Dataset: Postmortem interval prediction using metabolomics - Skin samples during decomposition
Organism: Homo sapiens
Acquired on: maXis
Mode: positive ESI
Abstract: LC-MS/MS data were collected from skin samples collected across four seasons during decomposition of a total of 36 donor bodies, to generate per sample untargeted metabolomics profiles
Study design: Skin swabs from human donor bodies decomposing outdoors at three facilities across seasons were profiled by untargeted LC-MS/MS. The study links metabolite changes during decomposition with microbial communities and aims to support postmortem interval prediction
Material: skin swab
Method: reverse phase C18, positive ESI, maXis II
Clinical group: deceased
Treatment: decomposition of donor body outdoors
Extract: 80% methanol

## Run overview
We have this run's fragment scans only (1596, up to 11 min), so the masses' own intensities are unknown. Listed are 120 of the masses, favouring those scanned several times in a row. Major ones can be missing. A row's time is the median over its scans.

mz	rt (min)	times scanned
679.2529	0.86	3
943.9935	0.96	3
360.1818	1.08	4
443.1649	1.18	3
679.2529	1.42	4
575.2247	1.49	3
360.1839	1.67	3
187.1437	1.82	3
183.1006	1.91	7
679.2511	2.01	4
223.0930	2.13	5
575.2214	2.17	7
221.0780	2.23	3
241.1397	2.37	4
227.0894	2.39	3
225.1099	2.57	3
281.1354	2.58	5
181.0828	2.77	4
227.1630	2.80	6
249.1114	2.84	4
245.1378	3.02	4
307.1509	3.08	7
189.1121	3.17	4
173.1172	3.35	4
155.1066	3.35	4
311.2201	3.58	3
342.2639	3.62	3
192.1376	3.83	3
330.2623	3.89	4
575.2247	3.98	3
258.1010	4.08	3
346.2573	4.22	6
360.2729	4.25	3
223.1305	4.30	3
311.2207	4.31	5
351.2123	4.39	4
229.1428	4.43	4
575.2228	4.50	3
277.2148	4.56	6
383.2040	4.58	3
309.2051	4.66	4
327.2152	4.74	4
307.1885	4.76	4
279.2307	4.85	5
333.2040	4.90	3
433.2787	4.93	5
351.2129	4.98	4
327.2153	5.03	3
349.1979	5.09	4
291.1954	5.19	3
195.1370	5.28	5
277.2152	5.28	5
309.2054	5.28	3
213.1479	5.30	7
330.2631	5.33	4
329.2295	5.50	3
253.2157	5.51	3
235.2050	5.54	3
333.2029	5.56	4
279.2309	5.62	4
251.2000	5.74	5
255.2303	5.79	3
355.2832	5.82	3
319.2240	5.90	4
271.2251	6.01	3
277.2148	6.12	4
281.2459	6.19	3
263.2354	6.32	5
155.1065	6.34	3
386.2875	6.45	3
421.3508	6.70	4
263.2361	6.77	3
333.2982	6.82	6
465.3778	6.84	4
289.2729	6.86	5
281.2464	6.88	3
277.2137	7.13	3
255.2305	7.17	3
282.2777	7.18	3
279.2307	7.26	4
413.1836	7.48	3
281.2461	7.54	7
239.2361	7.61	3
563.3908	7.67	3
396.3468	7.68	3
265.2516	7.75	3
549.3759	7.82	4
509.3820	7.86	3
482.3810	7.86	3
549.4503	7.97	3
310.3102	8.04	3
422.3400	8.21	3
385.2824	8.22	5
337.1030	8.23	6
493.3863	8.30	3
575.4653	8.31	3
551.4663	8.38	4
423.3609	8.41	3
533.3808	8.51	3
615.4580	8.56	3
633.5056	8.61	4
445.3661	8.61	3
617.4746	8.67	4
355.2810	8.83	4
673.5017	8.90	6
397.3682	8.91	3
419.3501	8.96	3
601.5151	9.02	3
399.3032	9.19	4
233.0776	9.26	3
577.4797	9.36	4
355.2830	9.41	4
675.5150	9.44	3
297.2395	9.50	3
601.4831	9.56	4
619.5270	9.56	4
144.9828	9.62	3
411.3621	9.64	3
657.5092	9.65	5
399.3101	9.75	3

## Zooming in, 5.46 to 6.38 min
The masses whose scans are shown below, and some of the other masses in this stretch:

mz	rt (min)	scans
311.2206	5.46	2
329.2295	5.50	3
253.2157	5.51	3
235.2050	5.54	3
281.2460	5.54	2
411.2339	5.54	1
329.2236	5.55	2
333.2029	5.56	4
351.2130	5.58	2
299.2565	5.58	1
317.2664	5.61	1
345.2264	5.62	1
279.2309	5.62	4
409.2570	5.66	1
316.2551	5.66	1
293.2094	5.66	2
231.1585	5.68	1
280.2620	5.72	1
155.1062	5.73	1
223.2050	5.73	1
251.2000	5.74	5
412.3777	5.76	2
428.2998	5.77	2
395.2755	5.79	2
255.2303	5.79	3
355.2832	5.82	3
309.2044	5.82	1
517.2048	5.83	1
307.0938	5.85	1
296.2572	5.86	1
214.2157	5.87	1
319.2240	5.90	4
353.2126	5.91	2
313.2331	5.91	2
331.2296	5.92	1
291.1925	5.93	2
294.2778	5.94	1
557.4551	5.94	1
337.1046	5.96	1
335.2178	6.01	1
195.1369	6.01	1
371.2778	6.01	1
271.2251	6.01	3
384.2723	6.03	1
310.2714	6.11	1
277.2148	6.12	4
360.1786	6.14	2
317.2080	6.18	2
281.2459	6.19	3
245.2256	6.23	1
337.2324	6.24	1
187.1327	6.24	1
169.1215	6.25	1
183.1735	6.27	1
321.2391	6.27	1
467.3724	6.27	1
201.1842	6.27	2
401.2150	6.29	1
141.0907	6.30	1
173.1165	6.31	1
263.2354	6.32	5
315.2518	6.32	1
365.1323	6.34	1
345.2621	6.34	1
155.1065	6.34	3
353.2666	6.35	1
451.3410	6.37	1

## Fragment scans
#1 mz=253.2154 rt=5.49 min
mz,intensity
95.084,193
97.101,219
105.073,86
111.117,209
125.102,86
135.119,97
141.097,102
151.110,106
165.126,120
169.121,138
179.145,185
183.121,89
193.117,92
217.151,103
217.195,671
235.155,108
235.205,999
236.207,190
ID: Composition C16H29O2+; not identified further. A better scan would help confirm this.
Peaks:
  235.205 C16H27O+ (H2O lost)
  217.195 C16H25+ (2 H2O lost)
  169.121 C10H17O2+ (C6H12 lost)
  165.126 C11H17O+ (C5H12O lost)
  111.117 C8H15+
  97.101 C7H13+
  95.084 C7H11+

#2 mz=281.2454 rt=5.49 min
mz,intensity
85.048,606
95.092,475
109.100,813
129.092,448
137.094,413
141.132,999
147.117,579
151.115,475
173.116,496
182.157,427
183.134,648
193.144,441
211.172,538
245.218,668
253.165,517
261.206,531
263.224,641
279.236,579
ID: Tentative composition C18H33O2+. A better scan would help confirm this. Much of the strong signal is not assigned to this ion.

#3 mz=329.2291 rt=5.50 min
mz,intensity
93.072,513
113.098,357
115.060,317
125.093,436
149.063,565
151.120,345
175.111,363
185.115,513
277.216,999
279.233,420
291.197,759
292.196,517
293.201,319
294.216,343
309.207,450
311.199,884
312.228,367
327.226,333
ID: Tentative composition C18H33O5+. Another ion of the same compound would help confirm this. Much of the strong signal is not assigned to this ion.

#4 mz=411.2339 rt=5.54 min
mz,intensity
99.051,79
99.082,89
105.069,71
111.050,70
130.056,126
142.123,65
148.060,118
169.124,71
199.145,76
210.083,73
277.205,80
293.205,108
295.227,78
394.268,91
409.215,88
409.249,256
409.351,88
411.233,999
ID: By mass alone: 169.124 C10H17O2+, 99.082 C6H11O+.

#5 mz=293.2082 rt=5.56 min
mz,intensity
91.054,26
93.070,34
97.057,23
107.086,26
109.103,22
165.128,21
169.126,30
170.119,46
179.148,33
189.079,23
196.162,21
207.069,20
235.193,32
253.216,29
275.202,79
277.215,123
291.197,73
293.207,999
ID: By mass alone: 109.103 C8H13+, 93.070 C7H9+.

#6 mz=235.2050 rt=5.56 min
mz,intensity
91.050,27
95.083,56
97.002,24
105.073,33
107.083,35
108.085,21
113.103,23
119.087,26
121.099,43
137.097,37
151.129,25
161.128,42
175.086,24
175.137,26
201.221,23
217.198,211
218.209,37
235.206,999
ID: Tentative composition C16H27O+.

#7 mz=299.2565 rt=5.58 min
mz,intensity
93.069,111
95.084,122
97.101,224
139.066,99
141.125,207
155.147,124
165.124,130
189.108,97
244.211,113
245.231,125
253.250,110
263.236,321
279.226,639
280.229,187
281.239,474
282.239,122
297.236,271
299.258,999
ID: Tentative composition C18H35O3+.

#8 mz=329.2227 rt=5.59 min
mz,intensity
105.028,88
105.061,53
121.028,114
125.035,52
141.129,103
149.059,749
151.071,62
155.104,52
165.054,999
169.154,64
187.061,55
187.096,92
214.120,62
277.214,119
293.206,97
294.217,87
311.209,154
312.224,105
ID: Candidate ion formulas, none certain: C18H34O3P+, score 0.22.

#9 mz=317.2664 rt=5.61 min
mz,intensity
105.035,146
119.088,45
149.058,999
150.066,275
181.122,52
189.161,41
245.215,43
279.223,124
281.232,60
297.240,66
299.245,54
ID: Composition C18H37O4+; not identified further. A better scan would help confirm this.

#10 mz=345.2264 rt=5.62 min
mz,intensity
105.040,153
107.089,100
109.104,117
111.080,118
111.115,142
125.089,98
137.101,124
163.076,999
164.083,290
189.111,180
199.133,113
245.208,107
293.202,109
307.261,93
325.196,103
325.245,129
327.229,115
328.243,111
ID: Tentative composition C18H33O6+. A better scan would help confirm this.
Peaks:
  199.133 C11H19O3+
  189.111 C9H17O4+
  163.076 C10H11O2+
  111.080 C7H11O+

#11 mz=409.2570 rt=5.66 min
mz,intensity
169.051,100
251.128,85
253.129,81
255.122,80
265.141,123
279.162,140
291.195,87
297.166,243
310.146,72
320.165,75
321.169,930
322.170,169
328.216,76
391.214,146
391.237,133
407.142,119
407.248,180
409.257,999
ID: Tentative composition C23H37O6+. Another ion of the same compound would help confirm this.
Peaks:
  409.257 precursor
  321.169 C18H25O5+ (C5H12O lost)
  291.195 C18H27O3+
  279.162 C16H23O4+
  265.141 C15H21O4+
  255.122 C13H19O5+
  251.128 C14H19O4+
  169.051 C8H9O4+

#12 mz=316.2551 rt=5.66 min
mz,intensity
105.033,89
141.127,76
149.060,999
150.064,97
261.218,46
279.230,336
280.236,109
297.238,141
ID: Candidate ion formulas, none certain: C16H34N3O3+, score 0.54. Top candidate: [M+H]+ of C16H33N3O3. Under C16H34N3O3+: assigned product ions: 261.218 C13H29N2O3+, 149.060 C9H9O2+, 141.127 C9H17O+, 105.033 C7H5O+.

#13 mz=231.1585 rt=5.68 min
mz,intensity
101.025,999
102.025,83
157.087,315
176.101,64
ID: Likely Dibutyl succinate, CCCCOC(=O)CCC(=O)OCCCC (C12H22O4, [M+H]+). Likely class: Fatty Acyls. A better scan would help confirm this.
Peaks:
  157.087 C8H13O3+ (C4H10O lost)
  101.025 C4H5O3+
Ranked candidates for C12H22O4 [M+H]+:
  Dibutyl succinate, CCCCOC(=O)CCC(=O)OCCCC 0.78
  something else 0.22

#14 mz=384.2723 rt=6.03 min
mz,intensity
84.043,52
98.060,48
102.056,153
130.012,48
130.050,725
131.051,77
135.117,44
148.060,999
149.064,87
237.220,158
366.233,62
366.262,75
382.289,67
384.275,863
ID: Tentatively the lipid FA 16:1 amide of glutamic acid (C21H37NO5, [M+H]+).
Peaks:
  384.275 precursor
  366.262 C21H36NO4+ (H2O lost)
  237.220 C16H29O+
  148.060 C5H10NO4+
  135.117 C10H15+
  130.050 C5H8NO3+
  130.012 C4H4NO4+
  102.056 C4H8NO2+
  98.060 C5H8NO+
  84.043 C4H6NO+

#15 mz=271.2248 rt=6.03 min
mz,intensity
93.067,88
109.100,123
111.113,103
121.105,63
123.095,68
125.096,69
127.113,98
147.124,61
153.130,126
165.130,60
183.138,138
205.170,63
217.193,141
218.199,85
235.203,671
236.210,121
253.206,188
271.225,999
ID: Composition C16H31O3+; not identified further. A better scan would help confirm this.

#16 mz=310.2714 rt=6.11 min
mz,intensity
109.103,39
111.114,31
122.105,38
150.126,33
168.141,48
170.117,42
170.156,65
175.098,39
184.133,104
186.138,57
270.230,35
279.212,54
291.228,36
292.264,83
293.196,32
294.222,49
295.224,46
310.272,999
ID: Tentative composition C19H36NO2+.

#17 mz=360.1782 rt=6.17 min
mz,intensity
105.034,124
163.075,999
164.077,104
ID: Tentatively Di(propylene glycol) dibenzoate, CC(COCC(C)OC(=O)c1ccccc1)OC(=O)c1ccccc1 (C20H22O5, [M+NH4]+). Likely class: Benzene and substituted derivatives.
Peaks:
  163.075 C10H11O2+
  105.034 C7H5O+
Ranked candidates for C20H22O5 [M+NH4]+:
  Di(propylene glycol) dibenzoate, CC(COCC(C)OC(=O)c1ccccc1)OC(=O)c1ccccc1 0.63
  2-(2-benzoyloxypropoxy)propyl benzoate, CC(COC(=O)c1ccccc1)OCC(C)OC(=O)c1ccccc1 0.14
  2-(1-benzoyloxypropan-2-yloxy)propyl benzoate, CC(COC(=O)c1ccccc1)OC(C)COC(=O)c1ccccc1 0.06
  3-(3-benzoyloxypropoxy)propyl benzoate, O=C(OCCCOCCCOC(=O)c1ccccc1)c1ccccc1 0.04
  something else 0.13

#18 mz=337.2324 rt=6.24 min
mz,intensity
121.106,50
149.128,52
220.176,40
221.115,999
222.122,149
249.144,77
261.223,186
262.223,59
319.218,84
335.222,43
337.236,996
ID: Tentative composition C20H33O4+. A better scan would help confirm this.

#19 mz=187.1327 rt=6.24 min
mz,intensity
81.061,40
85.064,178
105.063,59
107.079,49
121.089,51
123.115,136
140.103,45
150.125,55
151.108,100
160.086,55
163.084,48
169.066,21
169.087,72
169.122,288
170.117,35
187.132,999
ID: Likely formula C10H18O3 ([M+H]+, ion C10H19O3+).

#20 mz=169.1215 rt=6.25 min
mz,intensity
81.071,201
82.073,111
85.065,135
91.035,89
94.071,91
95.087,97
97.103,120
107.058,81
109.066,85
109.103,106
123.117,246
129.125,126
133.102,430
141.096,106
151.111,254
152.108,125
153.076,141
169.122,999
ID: Likely formula C10H16O2 ([M+H]+, ion C10H17O2+).
Peaks:
  169.122 precursor
  151.111 C10H15O+ (H2O lost)
  133.102 C10H13+ (2 H2O lost)
  123.117 C9H15+ (CH2O2 lost)
  109.103 C8H13+ (C2H4O2 lost)
  109.066 C7H9O+ (C3H8O lost)
  97.103 C7H13+ (C3H4O2 lost)
  95.087 C7H11+ (C3H6O2 lost)
  85.065 C5H9O+ (C5H8O lost)
  81.071 C6H9+ (C4H8O2 lost)
Ranked candidates for C10H16O2 [M+H]+:
  jasmolactone, CC=CCCC1CCCC(=O)O1 0.17
  3-oxaspiro[5.5]undecan-4-one, O=C1CC2(CCCCC2)CCO1 0.08
  3,5-dimethyl-3a,4,5,6,7,7a-hexahydro-3H-1-benzofuran-2-one, CC1CCC2OC(=O)C(C)C2C1 0.07
  something else 0.68

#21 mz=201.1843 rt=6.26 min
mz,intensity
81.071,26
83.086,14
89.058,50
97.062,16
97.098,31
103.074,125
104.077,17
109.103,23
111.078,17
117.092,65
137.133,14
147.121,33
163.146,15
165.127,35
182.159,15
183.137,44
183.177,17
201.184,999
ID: Likely formula C12H24O2 ([M+H]+, ion C12H25O2+).

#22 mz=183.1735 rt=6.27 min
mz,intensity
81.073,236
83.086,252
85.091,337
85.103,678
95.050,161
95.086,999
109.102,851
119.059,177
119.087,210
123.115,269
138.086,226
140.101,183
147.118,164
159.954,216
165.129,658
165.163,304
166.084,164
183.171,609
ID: Losses from the precursor: H2O to 165.163. By mass alone: 109.102 C8H13+, 83.086 C6H11+.

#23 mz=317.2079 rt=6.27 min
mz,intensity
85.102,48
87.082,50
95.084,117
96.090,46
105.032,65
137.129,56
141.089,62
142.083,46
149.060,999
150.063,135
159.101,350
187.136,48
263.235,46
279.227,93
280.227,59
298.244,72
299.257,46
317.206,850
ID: Candidate ion formulas, none certain: C20H29O3+, score 0.19.

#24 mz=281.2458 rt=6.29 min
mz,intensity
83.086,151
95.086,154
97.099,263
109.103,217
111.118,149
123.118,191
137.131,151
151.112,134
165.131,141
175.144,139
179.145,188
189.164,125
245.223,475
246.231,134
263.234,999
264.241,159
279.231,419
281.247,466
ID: Composition C18H33O2+; not identified further.

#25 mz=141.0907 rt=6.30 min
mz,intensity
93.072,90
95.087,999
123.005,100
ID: Likely formula C8H12O2 ([M+H]+, ion C8H13O2+).
Peaks:
  95.087 C7H11+ (CH2O2 lost)

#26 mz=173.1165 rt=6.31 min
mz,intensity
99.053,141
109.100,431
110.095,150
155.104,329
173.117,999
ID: Likely formula C9H16O3 ([M+H]+, ion C9H17O3+).

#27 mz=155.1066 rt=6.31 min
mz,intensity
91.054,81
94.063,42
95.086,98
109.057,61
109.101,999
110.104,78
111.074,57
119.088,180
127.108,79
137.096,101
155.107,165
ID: Likely formula C9H14O2 ([M+H]+, ion C9H15O2+). A better scan would help confirm this.
Peaks:
  155.107 precursor
  137.096 C9H13O+ (H2O lost)
  109.101 C8H13+ (CH2O2 lost)
  95.086 C7H11+ (C2H4O2 lost)
  91.054 C7H7+

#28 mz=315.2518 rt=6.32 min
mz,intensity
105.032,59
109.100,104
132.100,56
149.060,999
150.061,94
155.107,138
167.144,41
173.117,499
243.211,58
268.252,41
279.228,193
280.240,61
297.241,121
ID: Likely formula C18H34O4 ([M+H]+, ion C18H35O4+).

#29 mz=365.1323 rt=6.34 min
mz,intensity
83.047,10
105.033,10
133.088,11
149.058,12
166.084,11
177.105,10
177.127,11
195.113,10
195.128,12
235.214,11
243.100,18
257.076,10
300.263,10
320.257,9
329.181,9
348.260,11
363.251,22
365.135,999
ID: Tentative composition C20H22NaO5+. Another ion of the same compound would help confirm this.

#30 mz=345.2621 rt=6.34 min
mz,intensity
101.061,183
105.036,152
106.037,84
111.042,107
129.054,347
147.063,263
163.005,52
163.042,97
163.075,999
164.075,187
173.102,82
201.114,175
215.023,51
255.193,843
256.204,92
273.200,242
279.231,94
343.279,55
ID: [M+H]+ of C19H36O5; a weak lead is 1-O-decyl 6-O-(2-methoxyethyl) hexanedioate, CCCCCCCCCCOC(=O)CCCCC(=O)OCCOC or something close to it. Likely class: Fatty Acyls.
Peaks:
  279.231 C18H31O2+
  255.193 C15H27O3+ (C4H10O2 lost)
  201.114 C10H17O4+
  163.075 C10H11O2+
  129.054 C6H9O3+
  101.061 C5H9O2+

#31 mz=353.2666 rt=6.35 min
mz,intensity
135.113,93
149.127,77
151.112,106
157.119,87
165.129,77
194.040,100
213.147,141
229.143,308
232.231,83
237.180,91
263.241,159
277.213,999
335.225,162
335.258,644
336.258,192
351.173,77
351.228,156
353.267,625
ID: Tentative composition C21H37O4+. A better scan would help confirm this.

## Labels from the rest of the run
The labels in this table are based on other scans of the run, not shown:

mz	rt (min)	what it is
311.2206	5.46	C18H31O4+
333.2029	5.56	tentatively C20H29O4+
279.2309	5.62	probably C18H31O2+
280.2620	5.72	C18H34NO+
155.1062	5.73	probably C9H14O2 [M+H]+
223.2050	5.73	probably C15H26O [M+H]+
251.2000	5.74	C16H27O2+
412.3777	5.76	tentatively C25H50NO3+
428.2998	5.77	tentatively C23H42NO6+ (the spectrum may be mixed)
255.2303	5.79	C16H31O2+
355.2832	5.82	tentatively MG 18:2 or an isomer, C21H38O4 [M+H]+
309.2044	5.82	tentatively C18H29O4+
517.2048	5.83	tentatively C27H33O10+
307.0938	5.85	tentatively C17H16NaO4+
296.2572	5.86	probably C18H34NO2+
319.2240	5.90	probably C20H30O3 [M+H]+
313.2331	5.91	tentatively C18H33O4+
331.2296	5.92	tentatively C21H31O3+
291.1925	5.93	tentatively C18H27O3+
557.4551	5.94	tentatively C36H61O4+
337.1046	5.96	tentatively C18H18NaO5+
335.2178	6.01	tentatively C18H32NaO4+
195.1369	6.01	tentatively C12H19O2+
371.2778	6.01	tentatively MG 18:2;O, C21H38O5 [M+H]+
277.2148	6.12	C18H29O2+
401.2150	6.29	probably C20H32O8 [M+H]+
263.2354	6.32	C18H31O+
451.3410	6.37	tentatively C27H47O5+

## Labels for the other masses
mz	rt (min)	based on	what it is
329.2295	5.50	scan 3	tentatively C18H33O5+ (the spectrum may be mixed)
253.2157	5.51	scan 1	probably C16H29O2+
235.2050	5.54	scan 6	tentatively C16H27O+
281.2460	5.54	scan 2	tentatively C18H33O2+ (the spectrum may be mixed)
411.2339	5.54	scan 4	unassigned
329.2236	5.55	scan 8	unassigned
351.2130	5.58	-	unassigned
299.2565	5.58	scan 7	tentatively C18H35O3+
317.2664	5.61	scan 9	probably C18H37O4+
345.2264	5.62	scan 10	tentatively C18H33O6+
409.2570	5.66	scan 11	tentatively C23H37O6+
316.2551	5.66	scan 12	unassigned
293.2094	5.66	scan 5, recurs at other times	unassigned (perhaps background, or a peak's tail)
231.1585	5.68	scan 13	likely Dibutyl succinate, C12H22O4 [M+H]+, usually a lab contaminant
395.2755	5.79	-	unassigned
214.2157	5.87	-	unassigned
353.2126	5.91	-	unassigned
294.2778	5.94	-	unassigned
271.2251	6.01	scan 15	probably C16H31O3+
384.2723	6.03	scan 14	tentatively FA 16:1 amide of glutamic acid, C21H37NO5 [M+H]+
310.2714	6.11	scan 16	tentatively C19H36NO2+
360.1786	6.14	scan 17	tentatively Di(propylene glycol) dibenzoate, C20H22O5 [M+NH4]+, usually a lab contaminant
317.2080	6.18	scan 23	unassigned
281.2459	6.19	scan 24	probably C18H33O2+
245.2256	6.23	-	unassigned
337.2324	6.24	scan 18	tentatively C20H33O4+
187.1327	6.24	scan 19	probably C10H18O3 [M+H]+
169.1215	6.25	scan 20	probably C10H16O2 [M+H]+
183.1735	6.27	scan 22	unassigned
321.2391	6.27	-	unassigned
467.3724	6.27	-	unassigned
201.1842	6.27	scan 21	probably C12H24O2 [M+H]+
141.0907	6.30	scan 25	probably C8H12O2 [M+H]+
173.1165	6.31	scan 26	probably C9H16O3 [M+H]+
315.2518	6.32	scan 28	probably C18H34O4 [M+H]+
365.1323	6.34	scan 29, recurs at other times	tentatively C20H22NaO5+ (perhaps background, or a peak's tail)
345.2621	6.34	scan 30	tentatively 1-O-decyl 6-O-(2-methoxyethyl) hexanedioate or an isomer, C19H36O5 [M+H]+, usually a lab contaminant
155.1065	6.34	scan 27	probably C9H14O2 [M+H]+
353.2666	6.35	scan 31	tentatively C21H37O4+